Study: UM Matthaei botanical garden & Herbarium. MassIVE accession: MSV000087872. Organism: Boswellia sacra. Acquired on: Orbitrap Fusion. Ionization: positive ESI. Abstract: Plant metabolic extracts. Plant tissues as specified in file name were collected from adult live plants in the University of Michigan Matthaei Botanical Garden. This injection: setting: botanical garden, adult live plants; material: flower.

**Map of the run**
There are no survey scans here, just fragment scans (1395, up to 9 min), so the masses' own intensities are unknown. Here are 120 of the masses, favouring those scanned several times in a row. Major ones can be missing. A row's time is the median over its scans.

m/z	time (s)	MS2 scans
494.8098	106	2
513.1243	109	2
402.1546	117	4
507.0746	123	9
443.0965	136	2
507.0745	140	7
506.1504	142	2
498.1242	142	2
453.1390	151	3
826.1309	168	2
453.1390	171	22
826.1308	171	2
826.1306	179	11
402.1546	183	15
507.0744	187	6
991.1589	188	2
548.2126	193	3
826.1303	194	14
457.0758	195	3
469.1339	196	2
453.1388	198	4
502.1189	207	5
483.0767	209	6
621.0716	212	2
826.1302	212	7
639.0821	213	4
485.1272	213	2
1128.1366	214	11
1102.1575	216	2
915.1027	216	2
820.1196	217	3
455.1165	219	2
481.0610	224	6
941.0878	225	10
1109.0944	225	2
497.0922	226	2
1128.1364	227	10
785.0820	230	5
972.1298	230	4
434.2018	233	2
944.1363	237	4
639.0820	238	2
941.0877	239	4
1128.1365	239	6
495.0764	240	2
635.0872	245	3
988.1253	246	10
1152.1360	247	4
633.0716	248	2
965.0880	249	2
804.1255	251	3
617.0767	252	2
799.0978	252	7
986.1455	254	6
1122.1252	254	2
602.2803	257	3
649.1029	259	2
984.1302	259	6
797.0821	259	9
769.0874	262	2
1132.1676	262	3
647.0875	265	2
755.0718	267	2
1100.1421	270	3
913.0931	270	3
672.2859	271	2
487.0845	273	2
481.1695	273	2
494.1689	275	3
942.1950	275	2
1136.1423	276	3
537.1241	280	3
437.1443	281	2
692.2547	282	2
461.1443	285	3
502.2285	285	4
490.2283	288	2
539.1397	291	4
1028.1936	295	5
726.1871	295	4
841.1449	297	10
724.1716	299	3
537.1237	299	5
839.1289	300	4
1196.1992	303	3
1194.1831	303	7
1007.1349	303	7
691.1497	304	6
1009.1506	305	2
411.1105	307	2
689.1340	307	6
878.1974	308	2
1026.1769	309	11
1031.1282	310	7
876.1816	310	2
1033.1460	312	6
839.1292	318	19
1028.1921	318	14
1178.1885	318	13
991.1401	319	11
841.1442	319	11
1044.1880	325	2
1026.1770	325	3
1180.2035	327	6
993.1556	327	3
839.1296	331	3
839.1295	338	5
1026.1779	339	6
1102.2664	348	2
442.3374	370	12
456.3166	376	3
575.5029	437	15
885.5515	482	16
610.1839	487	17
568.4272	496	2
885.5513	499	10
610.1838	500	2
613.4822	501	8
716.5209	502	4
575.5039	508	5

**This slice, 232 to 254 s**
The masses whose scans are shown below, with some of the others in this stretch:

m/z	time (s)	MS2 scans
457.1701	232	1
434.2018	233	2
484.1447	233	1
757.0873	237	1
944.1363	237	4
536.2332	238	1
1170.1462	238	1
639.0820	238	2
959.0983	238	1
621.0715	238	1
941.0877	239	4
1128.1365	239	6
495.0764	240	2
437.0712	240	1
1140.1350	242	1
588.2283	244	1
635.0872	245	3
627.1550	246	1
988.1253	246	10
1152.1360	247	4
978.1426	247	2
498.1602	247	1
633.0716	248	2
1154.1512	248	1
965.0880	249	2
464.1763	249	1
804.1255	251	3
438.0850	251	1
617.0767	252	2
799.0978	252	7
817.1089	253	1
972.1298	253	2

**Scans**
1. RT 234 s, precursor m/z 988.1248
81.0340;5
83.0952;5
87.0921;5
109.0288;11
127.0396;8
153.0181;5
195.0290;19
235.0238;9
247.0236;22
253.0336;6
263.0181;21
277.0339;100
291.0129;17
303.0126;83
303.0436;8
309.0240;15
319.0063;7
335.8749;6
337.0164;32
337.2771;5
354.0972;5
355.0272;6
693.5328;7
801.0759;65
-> Likely formula C41H30O28 ([M+NH4]+, ion C41H34NO28+). Class: Tannins.
Possible structures for C41H30O28 [M+NH4]+ (probability):
O=C(O)CC1C(=O)OC2C3COC(=O)c4cc(O)c(O)c(O)c4-c4c(cc(O)c(O)c4O)C(=O)OC2C(OC(=O)c2cc(O)c(O)c4c2C1C(O)(C(=O)O)O4)C(OC(=O)c1cc(O)c(O)c(O)c1)O3 0.16
O=C1CC2(O)OC(=O)C(OC1=O)C2c1c(C(=O)OC2C(OC(=O)c3cc(O)c(O)c(O)c3)OC3COC(=O)c4cc(O)c(O)c(O)c4-c4c(cc(O)c(O)c4O)C(=O)OC2C3O)cc(O)c(O)c1O 0.07
O=C(O)C=C(C(=O)OC1C2COC(=O)c3cc(O)c(O)c(O)c3-c3c(cc(O)c(O)c3O)C(=O)OC1C(O)C(OC(=O)c1cc(O)c(O)c(O)c1)O2)C1c2c(cc(O)c(O)c2O)C(=O)OC1C(=O)O 0.05
O=C(O)CC1(O)C(=O)OC2C3COC(=O)c4cc(O)c(O)c(O)c4-c4c(cc(O)c(O)c4O)C(=O)OC2C(OC(=O)c2cc(O)c(O)c4c2C1C(O)C(=O)O4)C(OC(=O)c1cc(O)c(O)c(O)c1)O3 0.04
O=C(O)CC12Oc3c(O)c(O)cc(C(=O)OC4C5COC(=O)c6cc(O)c(O)c(O)c6-c6c(cc(O)c(O)c6O)C(=O)OC4C(O)C(OC(=O)c4cc(O)c(O)c(O)c4)O5)c3C1C(C(=O)O)OC2=O 0.03
other 0.65
Assigned peaks:
81.0340 C5H5O+
109.0288 C6H5O2+
153.0181 C7H5O4+
195.0290 C9H7O5+
235.0238 C11H7O6+
247.0236 C12H7O6+
253.0336 C11H9O7+
263.0181 C12H7O7+
277.0339 C13H9O7+
291.0129 C13H7O8+
309.0240 C13H9O9+
354.0972 C19H16NO6+
801.0759 C34H25O23+

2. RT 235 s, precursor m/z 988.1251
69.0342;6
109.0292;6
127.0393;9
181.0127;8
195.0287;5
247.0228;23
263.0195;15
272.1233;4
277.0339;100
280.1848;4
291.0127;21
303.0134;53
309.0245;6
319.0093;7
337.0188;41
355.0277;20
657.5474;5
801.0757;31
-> Likely formula C41H30O28 ([M+NH4]+, ion C41H34NO28+). Class: Tannins.
Possible structures for C41H30O28 [M+NH4]+ (probability):
O=C(O)CC1C(=O)OC2C3COC(=O)c4cc(O)c(O)c(O)c4-c4c(cc(O)c(O)c4O)C(=O)OC2C(OC(=O)c2cc(O)c(O)c4c2C1C(O)(C(=O)O)O4)C(OC(=O)c1cc(O)c(O)c(O)c1)O3 0.16
O=C1CC2(O)OC(=O)C(OC1=O)C2c1c(C(=O)OC2C(OC(=O)c3cc(O)c(O)c(O)c3)OC3COC(=O)c4cc(O)c(O)c(O)c4-c4c(cc(O)c(O)c4O)C(=O)OC2C3O)cc(O)c(O)c1O 0.07
O=C(O)C=C(C(=O)OC1C2COC(=O)c3cc(O)c(O)c(O)c3-c3c(cc(O)c(O)c3O)C(=O)OC1C(O)C(OC(=O)c1cc(O)c(O)c(O)c1)O2)C1c2c(cc(O)c(O)c2O)C(=O)OC1C(=O)O 0.05
O=C(O)CC1(O)C(=O)OC2C3COC(=O)c4cc(O)c(O)c(O)c4-c4c(cc(O)c(O)c4O)C(=O)OC2C(OC(=O)c2cc(O)c(O)c4c2C1C(O)C(=O)O4)C(OC(=O)c1cc(O)c(O)c(O)c1)O3 0.04
O=C(O)CC12Oc3c(O)c(O)cc(C(=O)OC4C5COC(=O)c6cc(O)c(O)c(O)c6-c6c(cc(O)c(O)c6O)C(=O)OC4C(O)C(OC(=O)c4cc(O)c(O)c(O)c4)O5)c3C1C(C(=O)O)OC2=O 0.03
other 0.65
Assigned peaks:
69.0342 C4H5O+
109.0292 C6H5O2+
181.0127 C8H5O5+
195.0287 C9H7O5+
247.0228 C12H7O6+
263.0195 C12H7O7+
277.0339 C13H9O7+
291.0127 C13H7O8+
309.0245 C13H9O9+
337.0188 C14H9O10+
801.0757 C34H25O23+

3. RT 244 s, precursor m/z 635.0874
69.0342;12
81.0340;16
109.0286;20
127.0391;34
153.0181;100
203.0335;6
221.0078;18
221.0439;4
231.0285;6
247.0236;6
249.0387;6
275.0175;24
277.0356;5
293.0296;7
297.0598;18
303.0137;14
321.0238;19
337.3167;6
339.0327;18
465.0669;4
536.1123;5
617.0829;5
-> Likely formula C27H22O18 ([M+H]+, ion C27H23O18+).
Possible structures (probability):
Corilagin, O=C(OC1OC2COC(=O)c3cc(O)c(O)c(O)c3-c3c(cc(O)c(O)c3O)C(=O)OC(C2O)C1O)c1cc(O)c(O)c(O)c1 as [M+H]+ 0.10
O=C(O)CC1C(=O)OC2C(CO)OC(OC(=O)c3cc(O)c(O)c(O)c3)C(OC(=O)c3c(O)c(O)cc4c3C1C(O)C(=O)O4)C2O as [M+H-H2O]+ 0.09
O=C(OC1OC(CO)C(O)C2OC(=O)c3cc(O)c(O)c(c3O)-c3c(O)c(O)cc(c3O)C(=O)OC12)c1cc(O)c(O)c(O)c1 as [M+H]+ 0.04
Hippomannin A, O=CC(OC(=O)c1cc(O)c(O)c(O)c1)C(O)C1OC(=O)c2cc(O)c(O)c(O)c2-c2c(cc(O)c(O)c2O)C(=O)OCC1O as [M+H]+ 0.04
O=C1CC(C(=O)O)C2c3c(cc(O)c(O)c3O)C(=O)OC3C(OC(=O)c4cc(O)c(O)c(O)c4)OC(CO)C(OC(=O)C2O1)C3O as [M+H-H2O]+ 0.04
other 0.69
Assigned peaks:
69.0342 C4H5O+
81.0340 C5H5O+
109.0286 C6H5O2+
153.0181 C7H5O4+
203.0335 C11H7O4+
221.0439 C11H9O5+
231.0285 C12H7O5+
247.0236 C12H7O6+
249.0387 C12H9O6+
293.0296 C13H9O8+
297.0598 C13H13O8+
321.0238 C14H9O9+
465.0669 C20H17O13+

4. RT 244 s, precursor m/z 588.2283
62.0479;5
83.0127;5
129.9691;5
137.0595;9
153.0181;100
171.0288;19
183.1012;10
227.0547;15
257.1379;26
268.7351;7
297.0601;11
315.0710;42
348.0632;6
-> Likely formula C26H34O14 ([M+NH4]+, ion C26H38NO14+).
Possible structures for C26H34O14 [M+NH4]+ (probability):
COc1cc(CCCO)ccc1OC(CO)COC1OC(COC(=O)c2cc(O)c(O)c(O)c2)C(O)C(O)C1O (in silico) 0.15
other 0.85
Assigned peaks:
83.0127 C4H3O2+
137.0595 C8H9O2+
153.0181 C7H5O4+
171.0288 C7H7O5+
183.1012 C10H15O3+
227.0547 C10H11O6+
257.1379 C13H21O5+
297.0601 C13H13O8+
315.0710 C13H15O9+

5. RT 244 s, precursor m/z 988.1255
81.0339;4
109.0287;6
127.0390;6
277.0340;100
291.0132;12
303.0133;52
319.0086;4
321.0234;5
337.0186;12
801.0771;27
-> Likely formula C41H30O28 ([M+NH4]+, ion C41H34NO28+). Class: Tannins.
Possible structures for C41H30O28 [M+NH4]+ (probability):
O=C(O)CC1C(=O)OC2C3COC(=O)c4cc(O)c(O)c(O)c4-c4c(cc(O)c(O)c4O)C(=O)OC2C(OC(=O)c2cc(O)c(O)c4c2C1C(O)(C(=O)O)O4)C(OC(=O)c1cc(O)c(O)c(O)c1)O3 0.16
O=C1CC2(O)OC(=O)C(OC1=O)C2c1c(C(=O)OC2C(OC(=O)c3cc(O)c(O)c(O)c3)OC3COC(=O)c4cc(O)c(O)c(O)c4-c4c(cc(O)c(O)c4O)C(=O)OC2C3O)cc(O)c(O)c1O 0.07
O=C(O)C=C(C(=O)OC1C2COC(=O)c3cc(O)c(O)c(O)c3-c3c(cc(O)c(O)c3O)C(=O)OC1C(O)C(OC(=O)c1cc(O)c(O)c(O)c1)O2)C1c2c(cc(O)c(O)c2O)C(=O)OC1C(=O)O 0.05
O=C(O)CC1(O)C(=O)OC2C3COC(=O)c4cc(O)c(O)c(O)c4-c4c(cc(O)c(O)c4O)C(=O)OC2C(OC(=O)c2cc(O)c(O)c4c2C1C(O)C(=O)O4)C(OC(=O)c1cc(O)c(O)c(O)c1)O3 0.04
O=C(O)CC12Oc3c(O)c(O)cc(C(=O)OC4C5COC(=O)c6cc(O)c(O)c(O)c6-c6c(cc(O)c(O)c6O)C(=O)OC4C(O)C(OC(=O)c4cc(O)c(O)c(O)c4)O5)c3C1C(C(=O)O)OC2=O 0.03
other 0.65
Assigned peaks:
81.0339 C5H5O+
109.0287 C6H5O2+
277.0340 C13H9O7+
291.0132 C13H7O8+
321.0234 C14H9O9+
337.0186 C14H9O10+
801.0771 C34H25O23+

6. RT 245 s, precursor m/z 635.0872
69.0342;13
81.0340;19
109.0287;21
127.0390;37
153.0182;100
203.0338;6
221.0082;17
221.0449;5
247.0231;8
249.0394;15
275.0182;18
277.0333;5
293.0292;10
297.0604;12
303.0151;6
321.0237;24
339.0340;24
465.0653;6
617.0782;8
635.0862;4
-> The ion is C27H23O18+.
Assigned peaks:
69.0342 C4H5O+
81.0340 C5H5O+
109.0287 C6H5O2+
153.0182 C7H5O4+
203.0338 C11H7O4+
221.0449 C11H9O5+
247.0231 C12H7O6+
249.0394 C12H9O6+
275.0182 C13H7O7+
277.0333 C13H9O7+
293.0292 C13H9O8+
297.0604 C13H13O8+
321.0237 C14H9O9+
339.0340 C14H11O10+
465.0653 C20H17O13+
617.0782 C27H21O17+ loss of H2O
635.0862 precursor

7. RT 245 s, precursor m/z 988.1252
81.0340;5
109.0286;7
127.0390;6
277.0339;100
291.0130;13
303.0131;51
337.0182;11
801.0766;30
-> Likely formula C41H30O28 ([M+NH4]+, ion C41H34NO28+). Class: Tannins.
Possible structures for C41H30O28 [M+NH4]+ (probability):
O=C(O)CC1C(=O)OC2C3COC(=O)c4cc(O)c(O)c(O)c4-c4c(cc(O)c(O)c4O)C(=O)OC2C(OC(=O)c2cc(O)c(O)c4c2C1C(O)(C(=O)O)O4)C(OC(=O)c1cc(O)c(O)c(O)c1)O3 0.16
O=C1CC2(O)OC(=O)C(OC1=O)C2c1c(C(=O)OC2C(OC(=O)c3cc(O)c(O)c(O)c3)OC3COC(=O)c4cc(O)c(O)c(O)c4-c4c(cc(O)c(O)c4O)C(=O)OC2C3O)cc(O)c(O)c1O 0.07
O=C(O)C=C(C(=O)OC1C2COC(=O)c3cc(O)c(O)c(O)c3-c3c(cc(O)c(O)c3O)C(=O)OC1C(O)C(OC(=O)c1cc(O)c(O)c(O)c1)O2)C1c2c(cc(O)c(O)c2O)C(=O)OC1C(=O)O 0.05
O=C(O)CC1(O)C(=O)OC2C3COC(=O)c4cc(O)c(O)c(O)c4-c4c(cc(O)c(O)c4O)C(=O)OC2C(OC(=O)c2cc(O)c(O)c4c2C1C(O)C(=O)O4)C(OC(=O)c1cc(O)c(O)c(O)c1)O3 0.04
O=C(O)CC12Oc3c(O)c(O)cc(C(=O)OC4C5COC(=O)c6cc(O)c(O)c(O)c6-c6c(cc(O)c(O)c6O)C(=O)OC4C(O)C(OC(=O)c4cc(O)c(O)c(O)c4)O5)c3C1C(C(=O)O)OC2=O 0.03
other 0.65
Assigned peaks:
81.0340 C5H5O+
109.0286 C6H5O2+
277.0339 C13H9O7+
291.0130 C13H7O8+
337.0182 C14H9O10+
801.0766 C34H25O23+

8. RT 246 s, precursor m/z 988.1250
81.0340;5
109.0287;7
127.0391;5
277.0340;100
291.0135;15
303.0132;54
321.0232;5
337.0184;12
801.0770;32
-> Likely formula C41H30O28 ([M+NH4]+, ion C41H34NO28+). Class: Tannins.
Possible structures for C41H30O28 [M+NH4]+ (probability):
O=C(O)CC1C(=O)OC2C3COC(=O)c4cc(O)c(O)c(O)c4-c4c(cc(O)c(O)c4O)C(=O)OC2C(OC(=O)c2cc(O)c(O)c4c2C1C(O)(C(=O)O)O4)C(OC(=O)c1cc(O)c(O)c(O)c1)O3 0.16
O=C1CC2(O)OC(=O)C(OC1=O)C2c1c(C(=O)OC2C(OC(=O)c3cc(O)c(O)c(O)c3)OC3COC(=O)c4cc(O)c(O)c(O)c4-c4c(cc(O)c(O)c4O)C(=O)OC2C3O)cc(O)c(O)c1O 0.07
O=C(O)C=C(C(=O)OC1C2COC(=O)c3cc(O)c(O)c(O)c3-c3c(cc(O)c(O)c3O)C(=O)OC1C(O)C(OC(=O)c1cc(O)c(O)c(O)c1)O2)C1c2c(cc(O)c(O)c2O)C(=O)OC1C(=O)O 0.05
O=C(O)CC1(O)C(=O)OC2C3COC(=O)c4cc(O)c(O)c(O)c4-c4c(cc(O)c(O)c4O)C(=O)OC2C(OC(=O)c2cc(O)c(O)c4c2C1C(O)C(=O)O4)C(OC(=O)c1cc(O)c(O)c(O)c1)O3 0.04
O=C(O)CC12Oc3c(O)c(O)cc(C(=O)OC4C5COC(=O)c6cc(O)c(O)c(O)c6-c6c(cc(O)c(O)c6O)C(=O)OC4C(O)C(OC(=O)c4cc(O)c(O)c(O)c4)O5)c3C1C(C(=O)O)OC2=O 0.03
other 0.65
Assigned peaks:
81.0340 C5H5O+
109.0287 C6H5O2+
277.0340 C13H9O7+
291.0135 C13H7O8+
321.0232 C14H9O9+
337.0184 C14H9O10+
801.0770 C34H25O23+

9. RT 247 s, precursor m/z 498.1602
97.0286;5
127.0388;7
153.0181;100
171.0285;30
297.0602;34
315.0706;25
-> Likely formula C22H24O12 ([M+NH4]+, ion C22H28NO12+).
Assigned peaks:
97.0286 C5H5O2+
153.0181 C7H5O4+
171.0285 C7H7O5+
297.0602 C13H13O8+
315.0706 C13H15O9+

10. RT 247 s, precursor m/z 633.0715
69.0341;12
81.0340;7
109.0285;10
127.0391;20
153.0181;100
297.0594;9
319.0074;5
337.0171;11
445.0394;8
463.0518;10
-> The ion is C27H21O18+. Class: Tannins.
Assigned peaks:
69.0341 C4H5O+
81.0340 C5H5O+
109.0285 C6H5O2+
153.0181 C7H5O4+
297.0594 C13H13O8+
445.0394 C20H13O12+
463.0518 C20H15O13+

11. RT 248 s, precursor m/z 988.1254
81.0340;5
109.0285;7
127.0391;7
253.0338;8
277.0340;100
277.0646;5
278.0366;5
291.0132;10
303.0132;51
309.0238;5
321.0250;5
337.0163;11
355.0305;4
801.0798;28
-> Likely formula C41H30O28 ([M+NH4]+, ion C41H34NO28+). Class: Tannins.
Possible structures for C41H30O28 [M+NH4]+ (probability):
O=C(O)CC1C(=O)OC2C3COC(=O)c4cc(O)c(O)c(O)c4-c4c(cc(O)c(O)c4O)C(=O)OC2C(OC(=O)c2cc(O)c(O)c4c2C1C(O)(C(=O)O)O4)C(OC(=O)c1cc(O)c(O)c(O)c1)O3 0.16
O=C1CC2(O)OC(=O)C(OC1=O)C2c1c(C(=O)OC2C(OC(=O)c3cc(O)c(O)c(O)c3)OC3COC(=O)c4cc(O)c(O)c(O)c4-c4c(cc(O)c(O)c4O)C(=O)OC2C3O)cc(O)c(O)c1O 0.07
O=C(O)C=C(C(=O)OC1C2COC(=O)c3cc(O)c(O)c(O)c3-c3c(cc(O)c(O)c3O)C(=O)OC1C(O)C(OC(=O)c1cc(O)c(O)c(O)c1)O2)C1c2c(cc(O)c(O)c2O)C(=O)OC1C(=O)O 0.05
O=C(O)CC1(O)C(=O)OC2C3COC(=O)c4cc(O)c(O)c(O)c4-c4c(cc(O)c(O)c4O)C(=O)OC2C(OC(=O)c2cc(O)c(O)c4c2C1C(O)C(=O)O4)C(OC(=O)c1cc(O)c(O)c(O)c1)O3 0.04
O=C(O)CC12Oc3c(O)c(O)cc(C(=O)OC4C5COC(=O)c6cc(O)c(O)c(O)c6-c6c(cc(O)c(O)c6O)C(=O)OC4C(O)C(OC(=O)c4cc(O)c(O)c(O)c4)O5)c3C1C(C(=O)O)OC2=O 0.03
other 0.65
Assigned peaks:
81.0340 C5H5O+
109.0285 C6H5O2+
253.0338 C11H9O7+
277.0340 C13H9O7+
291.0132 C13H7O8+
309.0238 C13H9O9+
321.0250 C14H9O9+
355.0305 C14H11O11+
801.0798 C34H25O23+

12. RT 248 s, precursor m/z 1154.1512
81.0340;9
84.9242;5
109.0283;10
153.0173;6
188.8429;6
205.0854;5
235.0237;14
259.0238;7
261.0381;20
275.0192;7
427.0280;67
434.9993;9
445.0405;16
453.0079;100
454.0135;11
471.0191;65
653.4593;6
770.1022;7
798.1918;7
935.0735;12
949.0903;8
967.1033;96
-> Small ions: 109.0283 C6H5O2+, 81.0340 C5H5O+. Formula: undetermined. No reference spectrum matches.

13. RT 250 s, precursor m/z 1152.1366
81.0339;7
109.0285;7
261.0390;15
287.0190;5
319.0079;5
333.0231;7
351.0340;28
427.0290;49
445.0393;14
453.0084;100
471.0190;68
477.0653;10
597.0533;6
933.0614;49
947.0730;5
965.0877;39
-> Small ions: 109.0285 C6H5O2+, 81.0339 C5H5O+. Formula: undetermined. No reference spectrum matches.

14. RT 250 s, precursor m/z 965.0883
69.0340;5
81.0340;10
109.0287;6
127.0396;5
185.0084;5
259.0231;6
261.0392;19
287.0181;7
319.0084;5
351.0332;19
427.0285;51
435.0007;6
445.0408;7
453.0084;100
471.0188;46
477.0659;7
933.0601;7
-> Best ion formula, uncertain: C42H29O27+.
Assigned peaks:
69.0340 C4H5O+
81.0340 C5H5O+
109.0287 C6H5O2+
185.0084 C7H5O6+
259.0231 C13H7O6+
261.0392 C13H9O6+
427.0285 C20H11O11+
445.0408 C20H13O12+
471.0188 C21H11O13+
477.0659 C21H17O13+
933.0601 C41H25O26+ loss of CH4O

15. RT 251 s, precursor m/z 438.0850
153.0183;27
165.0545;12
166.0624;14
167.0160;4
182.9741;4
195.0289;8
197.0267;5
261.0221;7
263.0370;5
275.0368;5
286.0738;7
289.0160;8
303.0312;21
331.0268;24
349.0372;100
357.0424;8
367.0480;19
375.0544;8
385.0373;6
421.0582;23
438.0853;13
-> Best ion formula, uncertain: C19H20NO9S+.
Assigned peaks:
153.0183 C7H5O4+
165.0545 C9H9O3+
166.0624 C9H10O3+•
167.0160 C8H7O2S+
195.0289 C9H7O5+
197.0267 C9H9O3S+
261.0221 C13H9O4S+
263.0370 C13H11O4S+
275.0368 C14H11O4S+
286.0738 C12H16NO5S+
289.0160 C14H9O5S+
303.0312 C15H11O5S+
331.0268 C16H11O6S+
349.0372 C16H13O7S+ loss of C3H7NO2
357.0424 C18H13O6S+
367.0480 C16H15O8S+ loss of C3H5NO
375.0544 C18H15O7S+ loss of CH5NO2
385.0373 C19H13O7S+ loss of 2 H2O + NH3
421.0582 C19H17O9S+ loss of NH3
438.0853 precursor

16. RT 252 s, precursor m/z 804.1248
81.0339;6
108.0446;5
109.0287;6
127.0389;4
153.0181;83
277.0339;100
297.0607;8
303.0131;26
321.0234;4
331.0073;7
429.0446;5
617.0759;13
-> Tentatively O=C(OC1OC2COC(=O)c3cc(O)c(O)c(O)c3-c3c(cc(O)c(O)c3O)C(=O)OC(C2O)C1OC(=O)c1cc(O)c(O)c(O)c1)c1cc(O)c(O)c(O)c1 or a related isomer (C34H26O22, [M+NH4]+). Class: Tannins.
Assigned peaks:
81.0339 C5H5O+
109.0287 C6H5O2+
153.0181 C7H5O4+
277.0339 C13H9O7+
297.0607 C13H13O8+
321.0234 C14H9O9+
429.0446 C20H13O11+
617.0759 C27H21O17+

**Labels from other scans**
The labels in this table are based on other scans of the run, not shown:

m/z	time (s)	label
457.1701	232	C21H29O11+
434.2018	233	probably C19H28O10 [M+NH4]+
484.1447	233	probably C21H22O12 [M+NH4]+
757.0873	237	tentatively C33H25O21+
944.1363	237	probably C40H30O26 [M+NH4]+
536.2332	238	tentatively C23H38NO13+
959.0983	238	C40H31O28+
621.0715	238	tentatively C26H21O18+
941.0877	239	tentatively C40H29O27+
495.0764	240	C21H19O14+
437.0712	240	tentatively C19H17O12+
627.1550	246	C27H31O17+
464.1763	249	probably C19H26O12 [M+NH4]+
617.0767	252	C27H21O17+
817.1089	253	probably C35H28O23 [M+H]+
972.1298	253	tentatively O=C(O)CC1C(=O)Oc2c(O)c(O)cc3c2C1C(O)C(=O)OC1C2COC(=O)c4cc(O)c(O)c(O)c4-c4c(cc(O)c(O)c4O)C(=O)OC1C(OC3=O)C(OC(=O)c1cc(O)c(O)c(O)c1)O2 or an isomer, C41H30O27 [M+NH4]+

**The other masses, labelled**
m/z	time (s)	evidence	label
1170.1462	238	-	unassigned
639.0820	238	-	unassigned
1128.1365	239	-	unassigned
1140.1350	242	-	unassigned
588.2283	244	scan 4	probably C26H34O14 [M+NH4]+
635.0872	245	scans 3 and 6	probably C27H22O18 [M+H]+
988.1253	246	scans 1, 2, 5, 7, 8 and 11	probably C41H30O28 [M+NH4]+
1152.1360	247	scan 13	unassigned
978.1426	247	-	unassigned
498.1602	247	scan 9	probably C22H24O12 [M+NH4]+
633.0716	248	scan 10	C27H21O18+
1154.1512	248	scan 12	unassigned
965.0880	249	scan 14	tentatively C42H29O27+
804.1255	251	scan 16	tentatively O=C(OC1OC2COC(=O)c3cc(O)c(O)c(O)c3-c3c(cc(O)c(O)c3O)C(=O)OC(C2O)C1OC(=O)c1cc(O)c(O)c(O)c1)c1cc(O)c(O)c(O)c1 or an isomer, C34H26O22 [M+NH4]+
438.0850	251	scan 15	tentatively C19H20NO9S+
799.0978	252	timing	probably [M+H-H2O]+ of the molecule that gives 817.1089 (C35H28O23)

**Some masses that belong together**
- At 253 s, 2 masses probably come from one molecule, C35H28O23: 817.1089 [M+H]+ and 799.0978 [M+H-H2O]+.